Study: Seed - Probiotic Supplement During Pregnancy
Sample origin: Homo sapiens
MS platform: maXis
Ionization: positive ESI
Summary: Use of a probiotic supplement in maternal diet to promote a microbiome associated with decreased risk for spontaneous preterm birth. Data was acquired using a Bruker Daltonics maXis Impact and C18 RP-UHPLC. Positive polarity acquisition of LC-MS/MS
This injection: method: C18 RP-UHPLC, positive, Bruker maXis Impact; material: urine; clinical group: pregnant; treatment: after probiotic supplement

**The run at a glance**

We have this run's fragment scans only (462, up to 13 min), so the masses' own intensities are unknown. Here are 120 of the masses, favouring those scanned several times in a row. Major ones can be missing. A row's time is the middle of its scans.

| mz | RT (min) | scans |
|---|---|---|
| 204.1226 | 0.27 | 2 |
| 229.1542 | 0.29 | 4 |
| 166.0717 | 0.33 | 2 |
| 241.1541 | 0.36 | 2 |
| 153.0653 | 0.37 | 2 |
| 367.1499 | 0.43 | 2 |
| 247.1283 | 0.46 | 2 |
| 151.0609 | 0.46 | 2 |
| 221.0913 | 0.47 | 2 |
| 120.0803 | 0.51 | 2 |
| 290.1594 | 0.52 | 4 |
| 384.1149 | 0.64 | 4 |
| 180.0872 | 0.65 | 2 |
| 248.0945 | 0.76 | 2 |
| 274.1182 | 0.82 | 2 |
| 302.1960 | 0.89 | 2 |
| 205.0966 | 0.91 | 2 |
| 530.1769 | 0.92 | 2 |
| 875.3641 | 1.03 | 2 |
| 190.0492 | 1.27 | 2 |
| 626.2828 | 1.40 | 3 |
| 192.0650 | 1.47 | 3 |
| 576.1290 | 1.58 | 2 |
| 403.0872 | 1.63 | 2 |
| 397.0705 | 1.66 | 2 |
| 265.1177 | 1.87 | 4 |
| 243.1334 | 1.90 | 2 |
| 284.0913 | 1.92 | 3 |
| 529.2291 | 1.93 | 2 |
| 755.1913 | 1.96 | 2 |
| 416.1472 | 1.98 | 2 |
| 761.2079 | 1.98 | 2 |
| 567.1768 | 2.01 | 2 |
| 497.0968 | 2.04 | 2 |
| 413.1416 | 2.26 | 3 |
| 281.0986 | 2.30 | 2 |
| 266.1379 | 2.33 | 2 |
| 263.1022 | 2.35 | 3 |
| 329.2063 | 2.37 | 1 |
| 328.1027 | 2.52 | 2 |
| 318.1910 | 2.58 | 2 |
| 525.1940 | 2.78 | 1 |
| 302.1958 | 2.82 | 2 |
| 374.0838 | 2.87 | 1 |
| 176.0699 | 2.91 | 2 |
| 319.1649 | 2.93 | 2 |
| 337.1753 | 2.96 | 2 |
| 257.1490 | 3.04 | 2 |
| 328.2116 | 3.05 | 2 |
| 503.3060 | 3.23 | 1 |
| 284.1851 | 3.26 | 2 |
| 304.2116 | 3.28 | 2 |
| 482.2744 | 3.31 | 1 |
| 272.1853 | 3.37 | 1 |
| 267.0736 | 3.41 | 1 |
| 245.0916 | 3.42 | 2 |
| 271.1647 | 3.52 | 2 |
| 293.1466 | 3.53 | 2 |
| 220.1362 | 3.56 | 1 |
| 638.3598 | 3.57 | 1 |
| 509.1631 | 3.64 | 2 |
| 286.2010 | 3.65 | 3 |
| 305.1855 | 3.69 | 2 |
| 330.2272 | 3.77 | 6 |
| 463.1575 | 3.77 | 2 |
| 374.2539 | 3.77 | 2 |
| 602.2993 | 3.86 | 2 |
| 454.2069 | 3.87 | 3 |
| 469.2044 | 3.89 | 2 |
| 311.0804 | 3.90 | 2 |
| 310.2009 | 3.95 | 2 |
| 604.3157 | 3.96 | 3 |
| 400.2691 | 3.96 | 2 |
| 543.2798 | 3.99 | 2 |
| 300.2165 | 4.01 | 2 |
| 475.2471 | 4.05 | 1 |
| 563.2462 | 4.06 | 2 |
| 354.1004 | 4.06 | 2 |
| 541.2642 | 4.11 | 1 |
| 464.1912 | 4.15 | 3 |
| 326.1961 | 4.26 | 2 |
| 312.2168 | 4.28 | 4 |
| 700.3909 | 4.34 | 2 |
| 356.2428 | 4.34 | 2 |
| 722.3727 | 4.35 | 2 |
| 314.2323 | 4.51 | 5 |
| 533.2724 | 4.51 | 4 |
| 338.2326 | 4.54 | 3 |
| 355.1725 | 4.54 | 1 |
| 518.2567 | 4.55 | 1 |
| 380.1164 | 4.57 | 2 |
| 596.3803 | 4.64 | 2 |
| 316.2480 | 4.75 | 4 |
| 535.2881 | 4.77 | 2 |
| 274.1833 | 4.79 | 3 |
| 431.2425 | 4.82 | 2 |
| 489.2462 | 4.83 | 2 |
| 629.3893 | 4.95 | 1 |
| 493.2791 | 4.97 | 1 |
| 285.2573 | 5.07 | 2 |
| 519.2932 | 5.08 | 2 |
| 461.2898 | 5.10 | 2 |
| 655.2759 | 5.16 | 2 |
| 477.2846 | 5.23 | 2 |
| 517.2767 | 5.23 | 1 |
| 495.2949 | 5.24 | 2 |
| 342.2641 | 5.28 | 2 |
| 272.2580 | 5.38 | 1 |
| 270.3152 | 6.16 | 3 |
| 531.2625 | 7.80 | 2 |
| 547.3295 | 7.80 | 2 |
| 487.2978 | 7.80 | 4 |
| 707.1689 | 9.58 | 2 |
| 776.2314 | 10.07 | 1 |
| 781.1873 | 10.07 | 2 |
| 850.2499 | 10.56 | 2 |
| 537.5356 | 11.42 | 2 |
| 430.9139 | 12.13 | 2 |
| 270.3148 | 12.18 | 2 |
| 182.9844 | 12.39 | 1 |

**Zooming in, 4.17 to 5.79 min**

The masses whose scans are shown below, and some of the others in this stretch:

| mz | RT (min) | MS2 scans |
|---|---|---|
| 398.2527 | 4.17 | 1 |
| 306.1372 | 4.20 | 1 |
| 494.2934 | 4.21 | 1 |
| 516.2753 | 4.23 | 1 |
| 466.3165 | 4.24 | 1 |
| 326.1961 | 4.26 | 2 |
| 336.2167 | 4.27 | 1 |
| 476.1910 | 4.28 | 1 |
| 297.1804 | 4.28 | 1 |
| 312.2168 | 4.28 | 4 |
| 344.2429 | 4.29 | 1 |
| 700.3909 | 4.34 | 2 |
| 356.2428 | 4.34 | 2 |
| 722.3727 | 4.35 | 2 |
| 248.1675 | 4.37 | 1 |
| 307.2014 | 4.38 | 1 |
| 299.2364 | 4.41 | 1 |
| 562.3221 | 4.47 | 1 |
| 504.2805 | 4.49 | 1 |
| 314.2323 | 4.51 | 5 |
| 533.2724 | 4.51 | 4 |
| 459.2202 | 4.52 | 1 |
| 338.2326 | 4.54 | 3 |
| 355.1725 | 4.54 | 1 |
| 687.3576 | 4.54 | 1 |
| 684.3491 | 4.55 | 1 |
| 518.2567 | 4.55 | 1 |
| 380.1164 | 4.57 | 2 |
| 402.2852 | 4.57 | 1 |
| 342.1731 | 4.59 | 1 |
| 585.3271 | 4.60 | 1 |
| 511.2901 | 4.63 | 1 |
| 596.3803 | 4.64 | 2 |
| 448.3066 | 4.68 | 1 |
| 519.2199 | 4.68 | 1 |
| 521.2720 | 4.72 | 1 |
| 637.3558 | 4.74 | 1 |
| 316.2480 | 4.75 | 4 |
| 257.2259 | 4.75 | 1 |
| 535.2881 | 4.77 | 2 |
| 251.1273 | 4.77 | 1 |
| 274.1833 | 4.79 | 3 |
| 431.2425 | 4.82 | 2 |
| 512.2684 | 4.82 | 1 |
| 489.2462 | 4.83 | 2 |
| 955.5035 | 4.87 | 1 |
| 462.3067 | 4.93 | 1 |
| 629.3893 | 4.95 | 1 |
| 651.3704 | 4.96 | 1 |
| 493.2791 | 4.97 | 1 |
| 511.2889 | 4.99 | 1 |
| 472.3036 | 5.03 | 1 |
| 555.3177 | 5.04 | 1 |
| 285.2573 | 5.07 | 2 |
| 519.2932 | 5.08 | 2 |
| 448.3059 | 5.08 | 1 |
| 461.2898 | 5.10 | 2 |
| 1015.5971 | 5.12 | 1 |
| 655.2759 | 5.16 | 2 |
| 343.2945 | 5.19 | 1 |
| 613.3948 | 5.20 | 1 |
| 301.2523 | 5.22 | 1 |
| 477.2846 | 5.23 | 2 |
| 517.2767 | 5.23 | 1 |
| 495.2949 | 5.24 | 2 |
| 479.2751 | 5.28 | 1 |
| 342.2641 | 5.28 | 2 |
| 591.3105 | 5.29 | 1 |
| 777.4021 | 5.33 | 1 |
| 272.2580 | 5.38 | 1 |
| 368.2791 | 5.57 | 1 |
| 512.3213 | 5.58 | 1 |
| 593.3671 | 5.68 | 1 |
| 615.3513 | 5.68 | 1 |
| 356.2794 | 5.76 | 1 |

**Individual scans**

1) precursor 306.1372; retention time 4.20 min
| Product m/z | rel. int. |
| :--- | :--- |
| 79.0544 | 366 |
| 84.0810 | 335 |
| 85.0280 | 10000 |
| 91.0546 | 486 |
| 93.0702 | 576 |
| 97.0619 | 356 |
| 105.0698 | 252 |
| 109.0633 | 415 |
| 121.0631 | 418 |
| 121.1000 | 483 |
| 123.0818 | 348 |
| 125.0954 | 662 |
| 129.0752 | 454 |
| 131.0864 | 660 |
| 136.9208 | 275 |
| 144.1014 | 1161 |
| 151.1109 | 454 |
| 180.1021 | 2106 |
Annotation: Small ions: 93.0702 C7H9+, 85.0280 C4H5O2+.

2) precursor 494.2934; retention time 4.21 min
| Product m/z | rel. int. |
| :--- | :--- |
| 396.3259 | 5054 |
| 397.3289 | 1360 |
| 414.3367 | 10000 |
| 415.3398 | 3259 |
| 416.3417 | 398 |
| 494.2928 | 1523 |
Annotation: Likely formula C27H43NO5S ([M+H]+, ion C27H44NO5S+). Estimated probability 0.81.
Fragment ions: 396.3259 C27H42NO+ loss of H2O4S | 414.3367 C27H44NO2+ loss of SO3 | 494.2928 precursor

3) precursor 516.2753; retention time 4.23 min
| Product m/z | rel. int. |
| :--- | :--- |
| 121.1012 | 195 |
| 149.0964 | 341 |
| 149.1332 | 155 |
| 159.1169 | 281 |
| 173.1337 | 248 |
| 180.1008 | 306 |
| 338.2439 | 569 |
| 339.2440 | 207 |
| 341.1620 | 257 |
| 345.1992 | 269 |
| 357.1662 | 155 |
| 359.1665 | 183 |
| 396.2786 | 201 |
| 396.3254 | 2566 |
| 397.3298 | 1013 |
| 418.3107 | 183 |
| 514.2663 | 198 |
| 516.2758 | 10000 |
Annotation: Appears at about the same time as scan 2, and the two masses fit one molecule, C27H43NO5S, as [M+H]+ there and [M+Na]+ here. So this ion is probably C27H43NNaO5S+.
Fragment ions: 121.1012 C9H13+ | 149.0964 C10H13O+ | 149.1332 C11H17+ | 159.1169 C12H15+ | 173.1337 C10H21S+ | 180.1008 C10H14NO2+ | 345.1992 C19H30NaO4+ loss of C8H13NOS | 396.3254 C25H43NNaO+ loss of C2O4S | 516.2758 precursor

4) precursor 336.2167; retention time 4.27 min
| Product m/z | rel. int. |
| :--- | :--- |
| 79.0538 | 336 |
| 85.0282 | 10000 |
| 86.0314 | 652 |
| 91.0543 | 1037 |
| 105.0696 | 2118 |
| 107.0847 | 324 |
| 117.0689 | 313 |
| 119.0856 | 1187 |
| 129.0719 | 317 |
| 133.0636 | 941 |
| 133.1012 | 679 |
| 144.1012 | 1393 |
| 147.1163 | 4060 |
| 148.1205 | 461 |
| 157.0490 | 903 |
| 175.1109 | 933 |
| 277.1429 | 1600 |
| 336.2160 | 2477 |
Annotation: A weak lead: CAR 12:4, C19H29NO4, [M+H]+. Estimated probability 0.63.
Fragment ions: 85.0282 C4H5O2+ | 91.0543 C7H7+ | 105.0696 C8H9+ | 119.0856 C9H11+ | 133.0636 C9H9O+ | 133.1012 C10H13+ | 144.1012 C7H14NO2+ loss of C12H16O2 | 147.1163 C11H15+ loss of C8H15NO4 | 157.0490 C7H9O4+ loss of C12H21N | 175.1109 C12H15O+ loss of C7H15NO3 | 277.1429 C16H21O4+ loss of C3H9N | 336.2160 precursor

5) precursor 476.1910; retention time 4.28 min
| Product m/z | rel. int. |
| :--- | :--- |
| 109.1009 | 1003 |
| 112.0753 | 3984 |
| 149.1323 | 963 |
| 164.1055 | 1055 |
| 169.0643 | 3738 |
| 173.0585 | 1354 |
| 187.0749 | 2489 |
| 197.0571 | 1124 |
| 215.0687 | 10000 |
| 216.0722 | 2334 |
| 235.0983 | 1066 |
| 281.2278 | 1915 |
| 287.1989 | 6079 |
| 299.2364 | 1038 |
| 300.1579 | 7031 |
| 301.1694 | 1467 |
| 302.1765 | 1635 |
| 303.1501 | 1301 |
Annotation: Losses from the precursor: C6H8O6 to 300.1579. Small ions: 149.1323 C11H17+, 109.1009 C8H13+.

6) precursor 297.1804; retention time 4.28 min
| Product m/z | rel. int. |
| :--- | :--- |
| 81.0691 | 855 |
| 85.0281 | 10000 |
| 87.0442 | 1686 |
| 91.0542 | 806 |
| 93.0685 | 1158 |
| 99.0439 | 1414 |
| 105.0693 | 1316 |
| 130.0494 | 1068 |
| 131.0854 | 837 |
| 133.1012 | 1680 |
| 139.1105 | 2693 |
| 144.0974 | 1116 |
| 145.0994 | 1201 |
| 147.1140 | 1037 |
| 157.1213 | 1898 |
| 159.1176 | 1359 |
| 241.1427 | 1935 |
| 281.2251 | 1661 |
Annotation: Small ions: 133.1012 C10H13+, 131.0854 C10H11+, 130.0494 C5H8NO3+, 105.0693 C8H9+, 91.0542 C7H7+, 87.0442 C4H7O2+, 85.0281 C4H5O2+. Formula candidates: C15H25N2O4+ 0.38.

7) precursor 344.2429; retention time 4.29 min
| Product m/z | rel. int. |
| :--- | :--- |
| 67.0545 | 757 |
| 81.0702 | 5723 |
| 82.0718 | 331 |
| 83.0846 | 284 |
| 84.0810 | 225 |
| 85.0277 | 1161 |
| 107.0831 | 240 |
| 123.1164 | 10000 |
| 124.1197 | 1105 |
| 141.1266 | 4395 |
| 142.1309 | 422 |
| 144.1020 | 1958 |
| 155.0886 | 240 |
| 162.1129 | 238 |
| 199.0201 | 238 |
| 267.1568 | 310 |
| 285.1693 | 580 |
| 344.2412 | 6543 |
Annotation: Likely formula C18H33NO5 ([M+H]+, ion C18H34NO5+). Estimated probability 0.85.
Fragment ions: 67.0545 C5H7+ | 81.0702 C6H9+ | 85.0277 C4H5O2+ | 123.1164 C9H15+ | 141.1266 C9H17O+ | 144.1020 C7H14NO2+ | 285.1693 C15H25O5+ loss of C3H9N | 344.2412 precursor

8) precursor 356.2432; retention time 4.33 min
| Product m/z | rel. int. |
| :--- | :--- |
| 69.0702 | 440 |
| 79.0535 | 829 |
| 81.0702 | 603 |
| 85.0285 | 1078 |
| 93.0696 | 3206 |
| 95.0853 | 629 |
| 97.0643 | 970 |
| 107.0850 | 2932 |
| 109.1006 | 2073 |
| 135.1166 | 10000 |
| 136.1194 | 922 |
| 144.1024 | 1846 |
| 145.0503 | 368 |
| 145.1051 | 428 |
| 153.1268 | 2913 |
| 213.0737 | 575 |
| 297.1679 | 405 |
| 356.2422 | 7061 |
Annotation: Likely formula C19H33NO5 ([M+H]+, ion C19H34NO5+). Estimated probability 0.71.
Fragment ions: 69.0702 C5H9+ | 79.0535 C6H7+ | 81.0702 C6H9+ | 85.0285 C4H5O2+ | 93.0696 C7H9+ | 95.0853 C7H11+ | 97.0643 C6H9O+ | 107.0850 C8H11+ | 109.1006 C8H13+ | 135.1166 C10H15+ | 144.1024 C7H14NO2+ | 153.1268 C10H17O+ | 213.0737 C10H13O5+ loss of C9H21N | 297.1679 C16H25O5+ loss of C3H9N | 356.2422 precursor

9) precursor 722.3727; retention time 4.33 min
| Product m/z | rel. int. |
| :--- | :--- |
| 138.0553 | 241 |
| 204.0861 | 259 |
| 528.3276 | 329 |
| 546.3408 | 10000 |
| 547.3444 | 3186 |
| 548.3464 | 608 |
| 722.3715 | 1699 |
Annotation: Likely formula C35H57NO13 ([M+Na]+, ion C35H57NNaO13+). Another ion of the same compound would help confirm this. Estimated probability 0.85.

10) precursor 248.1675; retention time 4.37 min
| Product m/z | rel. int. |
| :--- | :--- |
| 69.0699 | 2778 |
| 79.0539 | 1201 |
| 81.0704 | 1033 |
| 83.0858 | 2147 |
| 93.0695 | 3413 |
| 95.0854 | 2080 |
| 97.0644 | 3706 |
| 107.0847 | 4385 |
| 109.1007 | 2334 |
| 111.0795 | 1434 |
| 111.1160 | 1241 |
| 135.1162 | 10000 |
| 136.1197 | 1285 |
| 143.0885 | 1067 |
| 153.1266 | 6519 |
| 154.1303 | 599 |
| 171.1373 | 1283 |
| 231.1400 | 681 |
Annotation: Formula candidates: C12H26NO2S+ 0.82. Under C12H26NO2S+: peaks explained: 231.1400 C12H23O2S+, 171.1373 C10H19O2+, 153.1266 C10H17O+, 143.0885 C8H15S+, 135.1162 C10H15+, 111.1160 C8H15+, 111.0795 C7H11O+, 109.1007 C8H13+, 107.0847 C8H11+, 97.0644 C6H9O+, 95.0854 C7H11+, 93.0695 C7H9+, 83.0858 C6H11+, 81.0704 C6H9+, 79.0539 C6H7+, 69.0699 C5H9+.

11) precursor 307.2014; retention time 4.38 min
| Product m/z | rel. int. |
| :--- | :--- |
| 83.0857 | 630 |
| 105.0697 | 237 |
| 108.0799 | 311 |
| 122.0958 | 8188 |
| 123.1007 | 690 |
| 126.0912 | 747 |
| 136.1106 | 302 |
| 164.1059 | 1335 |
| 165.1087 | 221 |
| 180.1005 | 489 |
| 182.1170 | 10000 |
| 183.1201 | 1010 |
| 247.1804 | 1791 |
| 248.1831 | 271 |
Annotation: Best ion formula, uncertain: C17H27N2O3+. Estimated probability 0.51.
Fragment ions: 83.0857 C6H11+ | 122.0958 C8H12N+ loss of C9H15NO3 | 126.0912 C7H12NO+ loss of C10H15NO2 | 164.1059 C10H14NO+ loss of C7H13NO2 | 180.1005 C10H14NO2+ loss of C7H13NO | 182.1170 C10H16NO2+ loss of C7H11NO | 247.1804 C15H23N2O+ loss of C2H4O2

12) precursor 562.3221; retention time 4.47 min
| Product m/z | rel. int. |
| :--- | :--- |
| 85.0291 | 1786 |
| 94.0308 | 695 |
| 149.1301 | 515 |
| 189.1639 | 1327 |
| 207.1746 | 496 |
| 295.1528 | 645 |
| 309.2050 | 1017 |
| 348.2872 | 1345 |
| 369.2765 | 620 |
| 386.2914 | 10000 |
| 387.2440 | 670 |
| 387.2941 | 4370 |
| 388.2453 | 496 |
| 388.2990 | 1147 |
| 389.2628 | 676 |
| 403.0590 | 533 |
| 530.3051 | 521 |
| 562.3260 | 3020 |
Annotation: Losses from the precursor: C6H8O6 to 386.2914. Small ions: 85.0291 C4H5O2+.

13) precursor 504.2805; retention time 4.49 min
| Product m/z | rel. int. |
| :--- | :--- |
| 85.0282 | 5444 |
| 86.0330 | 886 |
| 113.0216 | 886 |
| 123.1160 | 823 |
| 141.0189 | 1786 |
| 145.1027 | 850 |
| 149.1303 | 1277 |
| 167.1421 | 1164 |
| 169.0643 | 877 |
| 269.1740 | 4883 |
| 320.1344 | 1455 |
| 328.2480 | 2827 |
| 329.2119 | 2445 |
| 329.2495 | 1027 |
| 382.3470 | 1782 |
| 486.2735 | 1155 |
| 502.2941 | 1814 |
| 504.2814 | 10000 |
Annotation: Best ion formula, uncertain: C24H42NO10+. Estimated probability 0.68.
Fragment ions: 85.0282 C4H5O2+ | 113.0216 C5H5O3+ | 123.1160 C9H15+ | 141.0189 C6H5O4+ | 167.1421 C11H19O+ | 169.0643 C12H9O+ | 269.1740 C15H25O4+ | 320.1344 C13H22NO8+ loss of C11H20O2 | 328.2480 C18H34NO4+ loss of C6H8O6 | 329.2119 C21H29O3+ | 504.2814 precursor

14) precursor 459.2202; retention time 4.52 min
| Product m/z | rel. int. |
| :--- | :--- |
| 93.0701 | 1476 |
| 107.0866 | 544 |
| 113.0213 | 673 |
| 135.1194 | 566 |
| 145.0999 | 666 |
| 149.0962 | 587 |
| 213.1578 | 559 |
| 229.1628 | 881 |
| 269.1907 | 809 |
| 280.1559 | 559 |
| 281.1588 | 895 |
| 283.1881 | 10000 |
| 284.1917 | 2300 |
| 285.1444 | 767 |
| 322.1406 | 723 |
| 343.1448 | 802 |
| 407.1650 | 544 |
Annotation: Likely formula C20H36O10 ([M+Na]+, ion C20H36NaO10+). A better scan would help confirm this. Estimated probability 0.90.
Fragment ions: 93.0701 C7H9+ | 113.0213 C3H6NaO3+ | 145.0999 C11H13+ | 149.0962 C10H13O+ | 269.1907 C19H25O+ | 281.1588 C12H25O7+ loss of C8H11NaO3

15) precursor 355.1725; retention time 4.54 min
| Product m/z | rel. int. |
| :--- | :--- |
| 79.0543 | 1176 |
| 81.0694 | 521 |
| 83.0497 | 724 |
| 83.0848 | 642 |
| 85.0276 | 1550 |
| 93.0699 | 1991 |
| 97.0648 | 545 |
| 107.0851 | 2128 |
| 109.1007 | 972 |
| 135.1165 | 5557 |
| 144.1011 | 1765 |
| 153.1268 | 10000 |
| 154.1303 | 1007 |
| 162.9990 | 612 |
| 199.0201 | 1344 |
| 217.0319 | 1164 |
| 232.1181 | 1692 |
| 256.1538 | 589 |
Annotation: Best ion formula, uncertain: C16H28NaO7+. Estimated probability 0.56.
Fragment ions: 79.0543 C6H7+ | 81.0694 C6H9+ | 83.0497 C5H7O+ | 83.0848 C6H11+ | 85.0276 C4H5O2+ | 93.0699 C7H9+ | 97.0648 C6H9O+ | 107.0851 C8H11+ | 109.1007 C8H13+ | 135.1165 C10H15+ | 153.1268 C10H17O+ | 199.0201 C6H8NaO6+ loss of C10H20O
Chance of each structure for C16H28O7 [M+Na]+: CC1CCC(C(C)C)C(OC2OC(C(=O)O)C(O)C(O)C2O)C1: 35% | not listed: 65%

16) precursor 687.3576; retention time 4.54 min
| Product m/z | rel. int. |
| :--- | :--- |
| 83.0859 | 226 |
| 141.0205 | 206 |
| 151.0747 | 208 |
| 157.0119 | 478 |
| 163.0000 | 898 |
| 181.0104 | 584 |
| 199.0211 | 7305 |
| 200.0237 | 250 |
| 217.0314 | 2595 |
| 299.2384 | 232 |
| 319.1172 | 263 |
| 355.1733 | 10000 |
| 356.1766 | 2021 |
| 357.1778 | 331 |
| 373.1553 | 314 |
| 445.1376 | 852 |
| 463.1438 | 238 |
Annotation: Best ion formula, uncertain: C32H56NaO14+. Estimated probability 0.86. Likely class: Organooxygen compounds.
Fragment ions: 157.0119 C6H5O5+ | 163.0000 C6H4NaO4+ | 181.0104 C6H6NaO5+

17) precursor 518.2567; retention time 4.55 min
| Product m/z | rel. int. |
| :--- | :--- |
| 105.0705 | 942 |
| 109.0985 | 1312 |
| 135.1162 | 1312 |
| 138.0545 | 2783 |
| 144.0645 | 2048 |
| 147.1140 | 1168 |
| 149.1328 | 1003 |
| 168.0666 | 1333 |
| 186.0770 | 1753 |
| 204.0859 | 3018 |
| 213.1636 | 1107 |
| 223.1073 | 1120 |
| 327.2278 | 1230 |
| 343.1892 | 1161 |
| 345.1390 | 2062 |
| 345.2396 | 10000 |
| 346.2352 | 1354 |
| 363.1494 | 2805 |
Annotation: Small ions: 149.1328 C11H17+, 135.1162 C10H15+, 105.0705 C8H9+.

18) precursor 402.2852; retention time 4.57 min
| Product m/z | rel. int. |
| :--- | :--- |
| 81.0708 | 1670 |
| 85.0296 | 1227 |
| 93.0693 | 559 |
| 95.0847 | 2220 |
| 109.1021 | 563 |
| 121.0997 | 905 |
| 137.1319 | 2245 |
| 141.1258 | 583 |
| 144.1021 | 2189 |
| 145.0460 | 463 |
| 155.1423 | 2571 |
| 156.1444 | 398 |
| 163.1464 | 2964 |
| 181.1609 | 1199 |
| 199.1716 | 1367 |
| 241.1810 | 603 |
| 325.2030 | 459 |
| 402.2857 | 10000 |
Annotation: Likely formula C21H39NO6 ([M+H]+, ion C21H40NO6+). Estimated probability 0.89.
Fragment ions: 81.0708 C6H9+ | 93.0693 C7H9+ | 95.0847 C7H11+ | 109.1021 C8H13+ | 121.0997 C9H13+ | 137.1319 C10H17+ | 141.1258 C9H17O+ | 144.1021 C7H14NO2+ | 155.1423 C10H19O+ | 163.1464 C12H19+ | 402.2857 precursor

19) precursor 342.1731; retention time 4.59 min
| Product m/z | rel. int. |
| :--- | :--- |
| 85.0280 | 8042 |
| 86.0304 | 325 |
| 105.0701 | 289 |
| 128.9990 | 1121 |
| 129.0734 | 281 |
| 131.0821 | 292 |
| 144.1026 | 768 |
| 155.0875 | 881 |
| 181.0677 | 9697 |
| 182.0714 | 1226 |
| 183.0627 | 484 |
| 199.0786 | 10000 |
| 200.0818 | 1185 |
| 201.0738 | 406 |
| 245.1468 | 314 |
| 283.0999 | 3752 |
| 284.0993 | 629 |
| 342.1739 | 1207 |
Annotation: Losses from the precursor: C3H9N to 283.0999. Small ions: 144.1026 C7H14NO2+, 85.0280 C4H5O2+.

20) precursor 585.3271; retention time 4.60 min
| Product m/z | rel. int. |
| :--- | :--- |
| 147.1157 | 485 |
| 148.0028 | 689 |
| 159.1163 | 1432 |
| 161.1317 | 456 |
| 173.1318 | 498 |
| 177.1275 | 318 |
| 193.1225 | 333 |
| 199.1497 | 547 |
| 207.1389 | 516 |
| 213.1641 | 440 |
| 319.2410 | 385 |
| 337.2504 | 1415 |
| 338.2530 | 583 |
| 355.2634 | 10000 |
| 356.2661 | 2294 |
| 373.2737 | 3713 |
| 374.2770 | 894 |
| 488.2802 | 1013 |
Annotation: Ion formula C30H49O11+; adduct and structure open. Estimated probability 0.99. Likely class: Steroids and steroid derivatives.
Fragment ions: 147.1157 C11H15+ | 159.1163 C12H15+ | 161.1317 C12H17+ | 173.1318 C13H17+ | 207.1389 C13H19O2+ | 213.1641 C16H21+ | 355.2634 C24H35O2+ | 373.2737 C24H37O3+
Chance of each structure for C30H48O11 [M+H]+: hyocholate 6-O-(beta-glucuronate), CC(CCC(=O)O)C1CCC2C3C(O)C(OC4OC(C(=O)O)C(O)C(O)C4O)C4CC(O)CCC4(C)C3CCC12C: 8% | CC(CCC(=O)O)C1CCC2C3C(OC4OC(C(=O)O)C(O)C(O)C4O)C(O)C4CC(O)CCC4(C)C3CCC12C: 6% | not listed: 86%

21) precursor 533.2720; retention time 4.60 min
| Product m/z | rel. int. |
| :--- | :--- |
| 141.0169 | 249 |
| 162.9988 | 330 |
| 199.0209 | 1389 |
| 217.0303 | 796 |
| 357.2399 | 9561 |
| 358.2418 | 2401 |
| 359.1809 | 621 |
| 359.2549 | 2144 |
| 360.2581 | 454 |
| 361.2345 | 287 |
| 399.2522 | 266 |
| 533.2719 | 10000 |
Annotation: Likely formula C27H42O9 ([M+Na]+, ion C27H42NaO9+). Estimated probability 0.86. Likely class: Steroids and steroid derivatives.
Fragment ions: 199.0209 C6H8NaO6+ | 217.0303 C6H10NaO7+ | 533.2719 precursor
Chance of each structure for C27H42O9 [M+Na]+: 17alpha-hydroxypregnanolone glucuronide, CC(=O)C1(O)CCC2C3CCC4CC(OC5OC(C(=O)O)C(O)C(O)C5O)CCC4(C)C3CCC21C: 8% | CC12CCC(O)CC1CCC1C2CCC2(C)C(C(=O)COC3OC(C(=O)O)C(O)C(O)C3O)CCC12: 6% | not listed: 86%

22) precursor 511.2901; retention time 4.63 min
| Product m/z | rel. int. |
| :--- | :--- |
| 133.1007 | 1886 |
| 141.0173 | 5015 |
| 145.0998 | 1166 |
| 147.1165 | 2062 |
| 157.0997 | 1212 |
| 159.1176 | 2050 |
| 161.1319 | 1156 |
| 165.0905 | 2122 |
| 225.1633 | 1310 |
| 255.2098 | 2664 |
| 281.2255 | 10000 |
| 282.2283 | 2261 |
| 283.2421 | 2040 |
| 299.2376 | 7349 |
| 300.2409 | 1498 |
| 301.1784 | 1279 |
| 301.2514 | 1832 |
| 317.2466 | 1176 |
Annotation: Best ion formula, uncertain: C27H43O9+. Estimated probability 0.50.
Fragment ions: 133.1007 C10H13+ | 141.0173 C6H5O4+ | 145.0998 C11H13+ | 147.1165 C11H15+ | 157.0997 C12H13+ | 159.1176 C12H15+ | 161.1319 C12H17+ | 165.0905 C10H13O2+ | 225.1633 C17H21+ | 255.2098 C19H27+ | 281.2255 C21H29+ | 283.2421 C21H31+ | 299.2376 C21H31O+ | 301.1784 C19H25O3+ | 301.2514 C21H33O+ | 317.2466 C21H33O2+ loss of C6H10O7

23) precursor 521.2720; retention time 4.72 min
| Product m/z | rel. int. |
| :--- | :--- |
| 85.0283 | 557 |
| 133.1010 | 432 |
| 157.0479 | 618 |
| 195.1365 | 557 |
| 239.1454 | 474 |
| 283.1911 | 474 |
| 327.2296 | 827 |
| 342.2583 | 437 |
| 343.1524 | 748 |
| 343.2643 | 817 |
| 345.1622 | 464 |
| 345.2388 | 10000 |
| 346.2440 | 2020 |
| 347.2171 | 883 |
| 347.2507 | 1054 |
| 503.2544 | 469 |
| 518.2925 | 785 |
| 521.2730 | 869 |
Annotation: Likely formula C26H42O9 ([M+Na]+, ion C26H42NaO9+). Estimated probability 0.91.
Fragment ions: 85.0283 C4H5O2+ | 133.1010 C10H13+ | 157.0479 C7H9O4+ | 283.1911 C16H27O4+ | 343.1524 C18H24NaO5+ loss of C8H18O4 | 343.2643 C23H35O2+ loss of C3H7NaO7 | 345.2388 C20H34NaO3+ loss of C6H8O6 | 521.2730 precursor

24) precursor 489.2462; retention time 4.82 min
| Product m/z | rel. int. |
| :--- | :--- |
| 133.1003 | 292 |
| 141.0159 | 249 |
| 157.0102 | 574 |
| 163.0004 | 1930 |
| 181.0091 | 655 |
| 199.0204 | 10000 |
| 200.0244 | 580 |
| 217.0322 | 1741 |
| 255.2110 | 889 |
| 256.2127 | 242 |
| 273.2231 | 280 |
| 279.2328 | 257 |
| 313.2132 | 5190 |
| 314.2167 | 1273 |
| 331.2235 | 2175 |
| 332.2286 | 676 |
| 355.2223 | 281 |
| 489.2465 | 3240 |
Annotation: Ion formula C25H38NaO8+; adduct and structure open. Estimated probability 1.00. Likely class: Steroids and steroid derivatives.
Fragment ions: 157.0102 C4H6NaO5+ | 163.0004 C6H4NaO4+ | 181.0091 C6H6NaO5+ | 199.0204 C6H8NaO6+ | 255.2110 C19H27+ | 313.2132 C19H30NaO2+ loss of C6H8O6 | 489.2465 precursor

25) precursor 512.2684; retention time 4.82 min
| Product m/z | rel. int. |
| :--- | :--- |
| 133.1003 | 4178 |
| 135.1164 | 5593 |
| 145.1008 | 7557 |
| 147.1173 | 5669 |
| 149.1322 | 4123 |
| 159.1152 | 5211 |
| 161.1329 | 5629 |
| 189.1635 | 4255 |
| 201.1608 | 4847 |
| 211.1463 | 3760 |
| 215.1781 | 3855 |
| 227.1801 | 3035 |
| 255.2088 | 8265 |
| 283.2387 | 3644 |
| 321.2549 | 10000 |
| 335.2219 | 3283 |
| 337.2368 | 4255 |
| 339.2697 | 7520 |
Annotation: Small ions: 161.1329 C12H17+, 149.1322 C11H17+, 147.1173 C11H15+, 145.1008 C11H13+, 135.1164 C10H15+. Formula candidates: C26H42NO7S+ 0.18.

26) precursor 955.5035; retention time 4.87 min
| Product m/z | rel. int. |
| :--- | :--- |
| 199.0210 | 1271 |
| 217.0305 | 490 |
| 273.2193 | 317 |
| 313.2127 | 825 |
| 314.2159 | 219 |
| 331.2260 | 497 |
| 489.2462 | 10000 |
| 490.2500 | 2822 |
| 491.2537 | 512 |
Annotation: Ion formula C50H76NaO16+; adduct and structure open. Estimated probability 0.98. Likely class: Steroids and steroid derivatives.
Fragment ions: 199.0210 C6H8NaO6+ | 217.0305 C6H10NaO7+

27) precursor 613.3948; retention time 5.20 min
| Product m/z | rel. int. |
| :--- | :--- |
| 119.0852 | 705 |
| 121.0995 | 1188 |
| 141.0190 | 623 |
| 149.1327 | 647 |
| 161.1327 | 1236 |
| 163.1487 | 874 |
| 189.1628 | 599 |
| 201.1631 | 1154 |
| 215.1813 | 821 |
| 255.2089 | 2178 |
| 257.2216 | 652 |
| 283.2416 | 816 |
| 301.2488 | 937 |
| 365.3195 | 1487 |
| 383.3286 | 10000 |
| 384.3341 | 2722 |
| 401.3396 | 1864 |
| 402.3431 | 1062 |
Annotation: Likely formula C33H56O10 ([M+H]+, ion C33H57O10+). Estimated probability 0.88. Likely class: Steroids and steroid derivatives.
Fragment ions: 119.0852 C9H11+ | 121.0995 C9H13+ | 141.0190 C6H5O4+ | 149.1327 C11H17+ | 161.1327 C12H17+ | 163.1487 C12H19+ | 189.1628 C14H21+ | 201.1631 C15H21+ | 255.2089 C19H27+ | 283.2416 C21H31+ | 301.2488 C21H33O+ | 383.3286 C27H43O+ | 401.3396 C27H45O2+

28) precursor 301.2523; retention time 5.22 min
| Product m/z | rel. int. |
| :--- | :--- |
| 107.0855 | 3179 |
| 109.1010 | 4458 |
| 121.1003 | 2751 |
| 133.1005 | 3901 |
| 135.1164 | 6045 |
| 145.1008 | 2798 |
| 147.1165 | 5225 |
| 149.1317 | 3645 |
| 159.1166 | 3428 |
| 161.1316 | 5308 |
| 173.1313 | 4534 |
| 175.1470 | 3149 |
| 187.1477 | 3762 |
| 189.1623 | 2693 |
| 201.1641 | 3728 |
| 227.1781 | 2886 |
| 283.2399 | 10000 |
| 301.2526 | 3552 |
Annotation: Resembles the [M+H-H2O]+ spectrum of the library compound (CC(C=O)=CCCC(C)C1CCC(C)C12CC=C(C)C(O)C2, m/z 287.2369); the precursor differs by +CH2. Ion formula C21H33O+. Likely change: one more CH2 (methylated form or homolog). The formula is firmer than the structure.
Fragment ions: 107.0855 C8H11+ loss of C13H22O | 109.1010 C8H13+ loss of C13H20O | 121.1003 C9H13+ loss of C12H20O | 133.1005 C10H13+ loss of C11H20O | 135.1164 C10H15+ loss of C11H18O | 145.1008 C11H13+ loss of C10H20O | 147.1165 C11H15+ loss of C10H18O | 149.1317 C11H17+ loss of C10H16O | 159.1166 C12H15+ loss of C9H18O | 161.1316 C12H17+ loss of C9H16O | 173.1313 C13H17+ loss of C8H16O | 175.1470 C13H19+ loss of C8H14O | 187.1477 C14H19+ loss of C7H14O | 189.1623 C14H21+ loss of C7H12O | 201.1641 C15H21+ loss of C6H12O | 227.1781 C17H23+ loss of C4H10O | 283.2399 C21H31+ loss of H2O | 301.2526 precursor

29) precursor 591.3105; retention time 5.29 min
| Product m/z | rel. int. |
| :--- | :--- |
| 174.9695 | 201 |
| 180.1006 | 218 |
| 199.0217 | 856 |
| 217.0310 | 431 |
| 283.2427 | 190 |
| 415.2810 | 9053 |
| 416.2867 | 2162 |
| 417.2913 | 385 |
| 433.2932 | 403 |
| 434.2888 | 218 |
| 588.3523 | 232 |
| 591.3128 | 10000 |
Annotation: Level 2: C30H48O10 | [M+Na]+ | CC(CCC(=O)O)C1CCC2C3CCC4CC(OC5OC(C(=O)O)C(O)C(O)C5O)CCC4(C)C3CC(O)C12C Isomers are not excluded. (Steroids and steroid derivatives).
Fragment ions: 217.0310 C6H10NaO7+ | 415.2810 C24H40NaO4+ loss of C6H8O6 | 591.3128 precursor

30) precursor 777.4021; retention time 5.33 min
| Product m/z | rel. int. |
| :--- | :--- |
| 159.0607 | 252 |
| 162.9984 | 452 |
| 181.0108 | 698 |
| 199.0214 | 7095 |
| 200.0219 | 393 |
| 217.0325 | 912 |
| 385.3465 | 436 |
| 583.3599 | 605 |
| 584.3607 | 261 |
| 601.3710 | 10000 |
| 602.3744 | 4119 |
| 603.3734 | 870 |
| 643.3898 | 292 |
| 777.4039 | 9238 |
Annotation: Best ion formula, uncertain: C39H62NaO14+. Estimated probability 0.65. Likely class: Steroids and steroid derivatives.
Fragment ions: 162.9984 C6H4NaO4+ | 385.3465 C27H45O+ | 777.4039 precursor

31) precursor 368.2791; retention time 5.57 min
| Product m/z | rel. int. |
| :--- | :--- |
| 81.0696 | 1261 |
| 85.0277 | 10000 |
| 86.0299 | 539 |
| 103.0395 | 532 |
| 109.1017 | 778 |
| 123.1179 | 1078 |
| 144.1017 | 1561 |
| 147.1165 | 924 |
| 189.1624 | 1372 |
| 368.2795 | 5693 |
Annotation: Ion formula C21H38NO4+; adduct and structure open. Estimated probability 1.00. Likely class: Fatty Acyls.
Fragment ions: 81.0696 C6H9+ | 85.0277 C4H5O2+ | 103.0395 C4H7O3+ | 109.1017 C8H13+ | 144.1017 C7H14NO2+ | 147.1165 C11H15+ | 189.1624 C14H21+ loss of C7H17NO4 | 368.2795 precursor

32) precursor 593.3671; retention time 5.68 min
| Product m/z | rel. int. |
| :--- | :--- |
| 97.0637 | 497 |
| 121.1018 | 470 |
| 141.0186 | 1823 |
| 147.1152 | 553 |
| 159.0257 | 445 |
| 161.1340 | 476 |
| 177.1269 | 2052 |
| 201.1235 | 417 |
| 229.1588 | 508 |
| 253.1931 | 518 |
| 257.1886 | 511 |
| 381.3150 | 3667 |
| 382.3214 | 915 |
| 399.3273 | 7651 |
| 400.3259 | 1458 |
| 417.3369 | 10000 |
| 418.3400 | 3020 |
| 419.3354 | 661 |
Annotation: Likely formula C33H52O9 ([M+H]+, ion C33H53O9+). Estimated probability 0.96. Likely class: Steroids and steroid derivatives.
Fragment ions: 97.0637 C6H9O+ | 121.1018 C9H13+ | 141.0186 C6H5O4+ | 147.1152 C11H15+ | 177.1269 C12H17O+ | 229.1588 C16H21O+ | 253.1931 C19H25+ | 257.1886 C18H25O+ | 381.3150 C27H41O+ | 399.3273 C27H43O2+ loss of C6H10O7 | 417.3369 C27H45O3+ loss of C6H8O6 | 419.3354 C23H47O6+ loss of C10H6O3

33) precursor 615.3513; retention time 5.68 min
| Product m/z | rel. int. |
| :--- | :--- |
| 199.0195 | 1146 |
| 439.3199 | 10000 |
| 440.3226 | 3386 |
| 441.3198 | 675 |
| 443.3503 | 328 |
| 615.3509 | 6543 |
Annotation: Elutes with scan 32, and the two masses fit one molecule, C33H52O9, as [M+H]+ there and [M+Na]+ here. The ion is then C33H52NaO9+.
Fragment ions: 199.0195 C6H8NaO6+ | 615.3509 precursor

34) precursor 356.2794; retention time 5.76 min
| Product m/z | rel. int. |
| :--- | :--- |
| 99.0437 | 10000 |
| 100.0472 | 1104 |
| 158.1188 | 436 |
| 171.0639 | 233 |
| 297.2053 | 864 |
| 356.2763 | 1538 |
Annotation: Ion formula C20H38NO4+; adduct and structure open. Estimated probability 0.95.
Fragment ions: 99.0437 C5H7O2+ | 297.2053 C17H29O4+ loss of C3H9N | 356.2763 precursor

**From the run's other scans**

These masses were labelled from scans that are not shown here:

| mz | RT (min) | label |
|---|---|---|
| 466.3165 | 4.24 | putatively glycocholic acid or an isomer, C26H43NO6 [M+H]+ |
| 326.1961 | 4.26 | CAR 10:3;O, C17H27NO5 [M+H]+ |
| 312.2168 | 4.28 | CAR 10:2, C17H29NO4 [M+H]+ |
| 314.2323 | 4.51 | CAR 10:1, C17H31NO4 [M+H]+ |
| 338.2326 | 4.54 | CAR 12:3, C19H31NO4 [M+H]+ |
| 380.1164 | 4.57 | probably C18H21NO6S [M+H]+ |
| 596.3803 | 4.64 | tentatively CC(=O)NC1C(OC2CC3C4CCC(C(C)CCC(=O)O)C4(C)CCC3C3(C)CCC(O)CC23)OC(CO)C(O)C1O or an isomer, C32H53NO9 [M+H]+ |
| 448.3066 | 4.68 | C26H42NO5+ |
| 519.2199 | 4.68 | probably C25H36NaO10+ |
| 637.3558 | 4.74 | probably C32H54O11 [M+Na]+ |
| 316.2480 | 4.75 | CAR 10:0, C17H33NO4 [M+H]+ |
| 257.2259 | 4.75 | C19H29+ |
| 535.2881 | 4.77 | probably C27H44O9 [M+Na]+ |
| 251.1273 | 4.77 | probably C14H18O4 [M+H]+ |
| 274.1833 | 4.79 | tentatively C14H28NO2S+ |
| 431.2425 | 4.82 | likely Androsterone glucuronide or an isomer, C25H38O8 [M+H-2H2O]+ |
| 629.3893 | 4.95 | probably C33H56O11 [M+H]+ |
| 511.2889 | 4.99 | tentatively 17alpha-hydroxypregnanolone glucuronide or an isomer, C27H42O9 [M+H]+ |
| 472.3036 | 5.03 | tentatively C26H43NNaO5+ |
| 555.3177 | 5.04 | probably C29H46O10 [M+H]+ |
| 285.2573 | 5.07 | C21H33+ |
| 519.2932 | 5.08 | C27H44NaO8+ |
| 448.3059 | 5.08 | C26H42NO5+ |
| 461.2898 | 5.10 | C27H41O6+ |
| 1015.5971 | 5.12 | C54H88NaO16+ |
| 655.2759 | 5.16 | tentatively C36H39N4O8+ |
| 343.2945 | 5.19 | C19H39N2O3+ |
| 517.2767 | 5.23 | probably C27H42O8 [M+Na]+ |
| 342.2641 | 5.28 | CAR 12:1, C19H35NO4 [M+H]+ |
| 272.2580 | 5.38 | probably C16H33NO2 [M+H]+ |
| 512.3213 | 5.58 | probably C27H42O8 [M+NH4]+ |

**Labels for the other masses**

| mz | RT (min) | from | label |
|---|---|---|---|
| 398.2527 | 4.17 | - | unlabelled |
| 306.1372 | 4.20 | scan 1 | unlabelled |
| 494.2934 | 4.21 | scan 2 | probably C27H43NO5S [M+H]+ |
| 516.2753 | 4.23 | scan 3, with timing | probably [M+Na]+ of the molecule that gives 494.2934 (C27H43NO5S) |
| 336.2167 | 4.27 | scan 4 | tentatively CAR 12:4, C19H29NO4 [M+H]+ |
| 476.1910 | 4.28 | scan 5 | unlabelled |
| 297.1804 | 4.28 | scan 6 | unlabelled |
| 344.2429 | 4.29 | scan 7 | probably C18H33NO5 [M+H]+ |
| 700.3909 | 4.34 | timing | probably [M+H]+ of the molecule that gives 722.3727 (C35H57NO13) |
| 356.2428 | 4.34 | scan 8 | probably C19H33NO5 [M+H]+ |
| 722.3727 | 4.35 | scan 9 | probably C35H57NO13 [M+Na]+ |
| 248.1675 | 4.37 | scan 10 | unlabelled |
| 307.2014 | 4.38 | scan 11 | tentatively C17H27N2O3+ |
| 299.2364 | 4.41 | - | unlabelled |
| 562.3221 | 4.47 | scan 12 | unlabelled |
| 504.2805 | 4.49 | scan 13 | tentatively C24H42NO10+ |
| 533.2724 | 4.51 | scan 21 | probably C27H42O9 [M+Na]+ |
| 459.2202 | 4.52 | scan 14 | probably C20H36O10 [M+Na]+ |
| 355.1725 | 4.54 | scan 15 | tentatively C16H28NaO7+ |
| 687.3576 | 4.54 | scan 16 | tentatively C32H56NaO14+ |
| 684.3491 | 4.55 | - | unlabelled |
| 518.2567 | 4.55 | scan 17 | unlabelled |
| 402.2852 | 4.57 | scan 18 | probably C21H39NO6 [M+H]+ |
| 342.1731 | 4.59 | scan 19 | unlabelled |
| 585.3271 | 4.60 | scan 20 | C30H49O11+ |
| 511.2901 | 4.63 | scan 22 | tentatively C27H43O9+ |
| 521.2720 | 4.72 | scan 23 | probably C26H42O9 [M+Na]+ |
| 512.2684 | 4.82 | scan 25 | unlabelled |
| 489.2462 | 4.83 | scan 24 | C25H38NaO8+ |
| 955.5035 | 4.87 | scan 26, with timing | probably [2M+Na]+ of the molecule that gives 431.2425 (likely Androsterone glucuronide or an isomer) |
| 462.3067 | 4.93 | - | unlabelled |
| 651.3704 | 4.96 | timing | probably [M+Na]+ of the molecule that gives 629.3893 (C33H56O11) |
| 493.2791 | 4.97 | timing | probably [M+H-H2O]+ of the molecule that gives 511.2889 (tentatively 17alpha-hydroxypregnanolone glucuronide or an isomer) |
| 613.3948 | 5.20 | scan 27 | probably C33H56O10 [M+H]+ |
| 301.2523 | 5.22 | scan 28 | C21H33O+ |
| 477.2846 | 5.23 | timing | probably [M+H-H2O]+ of the molecule that gives 517.2767 (C27H42O8) |
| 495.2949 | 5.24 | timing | probably [M+H]+ of the molecule that gives 517.2767 (C27H42O8) |
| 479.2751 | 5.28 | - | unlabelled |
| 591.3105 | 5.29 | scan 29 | putatively CC(CCC(=O)O)C1CCC2C3CCC4CC(OC5OC(C(=O)O)C(O)C(O)C5O)CCC4(C)C3CC(O)C12C or an isomer, C30H48O10 [M+Na]+ |
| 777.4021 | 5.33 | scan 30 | tentatively C39H62NaO14+ |
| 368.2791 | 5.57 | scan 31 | C21H38NO4+ |
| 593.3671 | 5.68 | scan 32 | probably C33H52O9 [M+H]+ |
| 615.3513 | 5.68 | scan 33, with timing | probably [M+Na]+ of the molecule that gives 593.3671 (C33H52O9) |
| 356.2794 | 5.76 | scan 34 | C20H38NO4+ |

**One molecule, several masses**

- At 4.21 min, 2 masses probably come from one molecule, C27H43NO5S: 494.2934 [M+H]+ and 516.2753 [M+Na]+.
- At 4.35 min, 2 masses probably come from one molecule, C35H57NO13: 722.3727 [M+Na]+ and 700.3909 [M+H]+.
- At 4.82 min, 2 masses probably come from one molecule, likely Androsterone glucuronide or an isomer (C25H38O8): 431.2425 [M+H-2H2O]+ and 955.5035 [2M+Na]+.
- At 4.95 min, 2 masses probably come from one molecule, C33H56O11: 629.3893 [M+H]+ and 651.3704 [M+Na]+.
- At 4.99 min, 2 masses probably come from one molecule, tentatively 17alpha-hydroxypregnanolone glucuronide or an isomer (C27H42O9): 511.2889 [M+H]+ and 493.2791 [M+H-H2O]+.
- At 5.23 min, 3 masses probably come from one molecule, C27H42O8: 517.2767 [M+Na]+, 495.2949 [M+H]+ and 477.2846 [M+H-H2O]+.
- At 5.68 min, 2 masses probably come from one molecule, C33H52O9: 593.3671 [M+H]+ and 615.3513 [M+Na]+.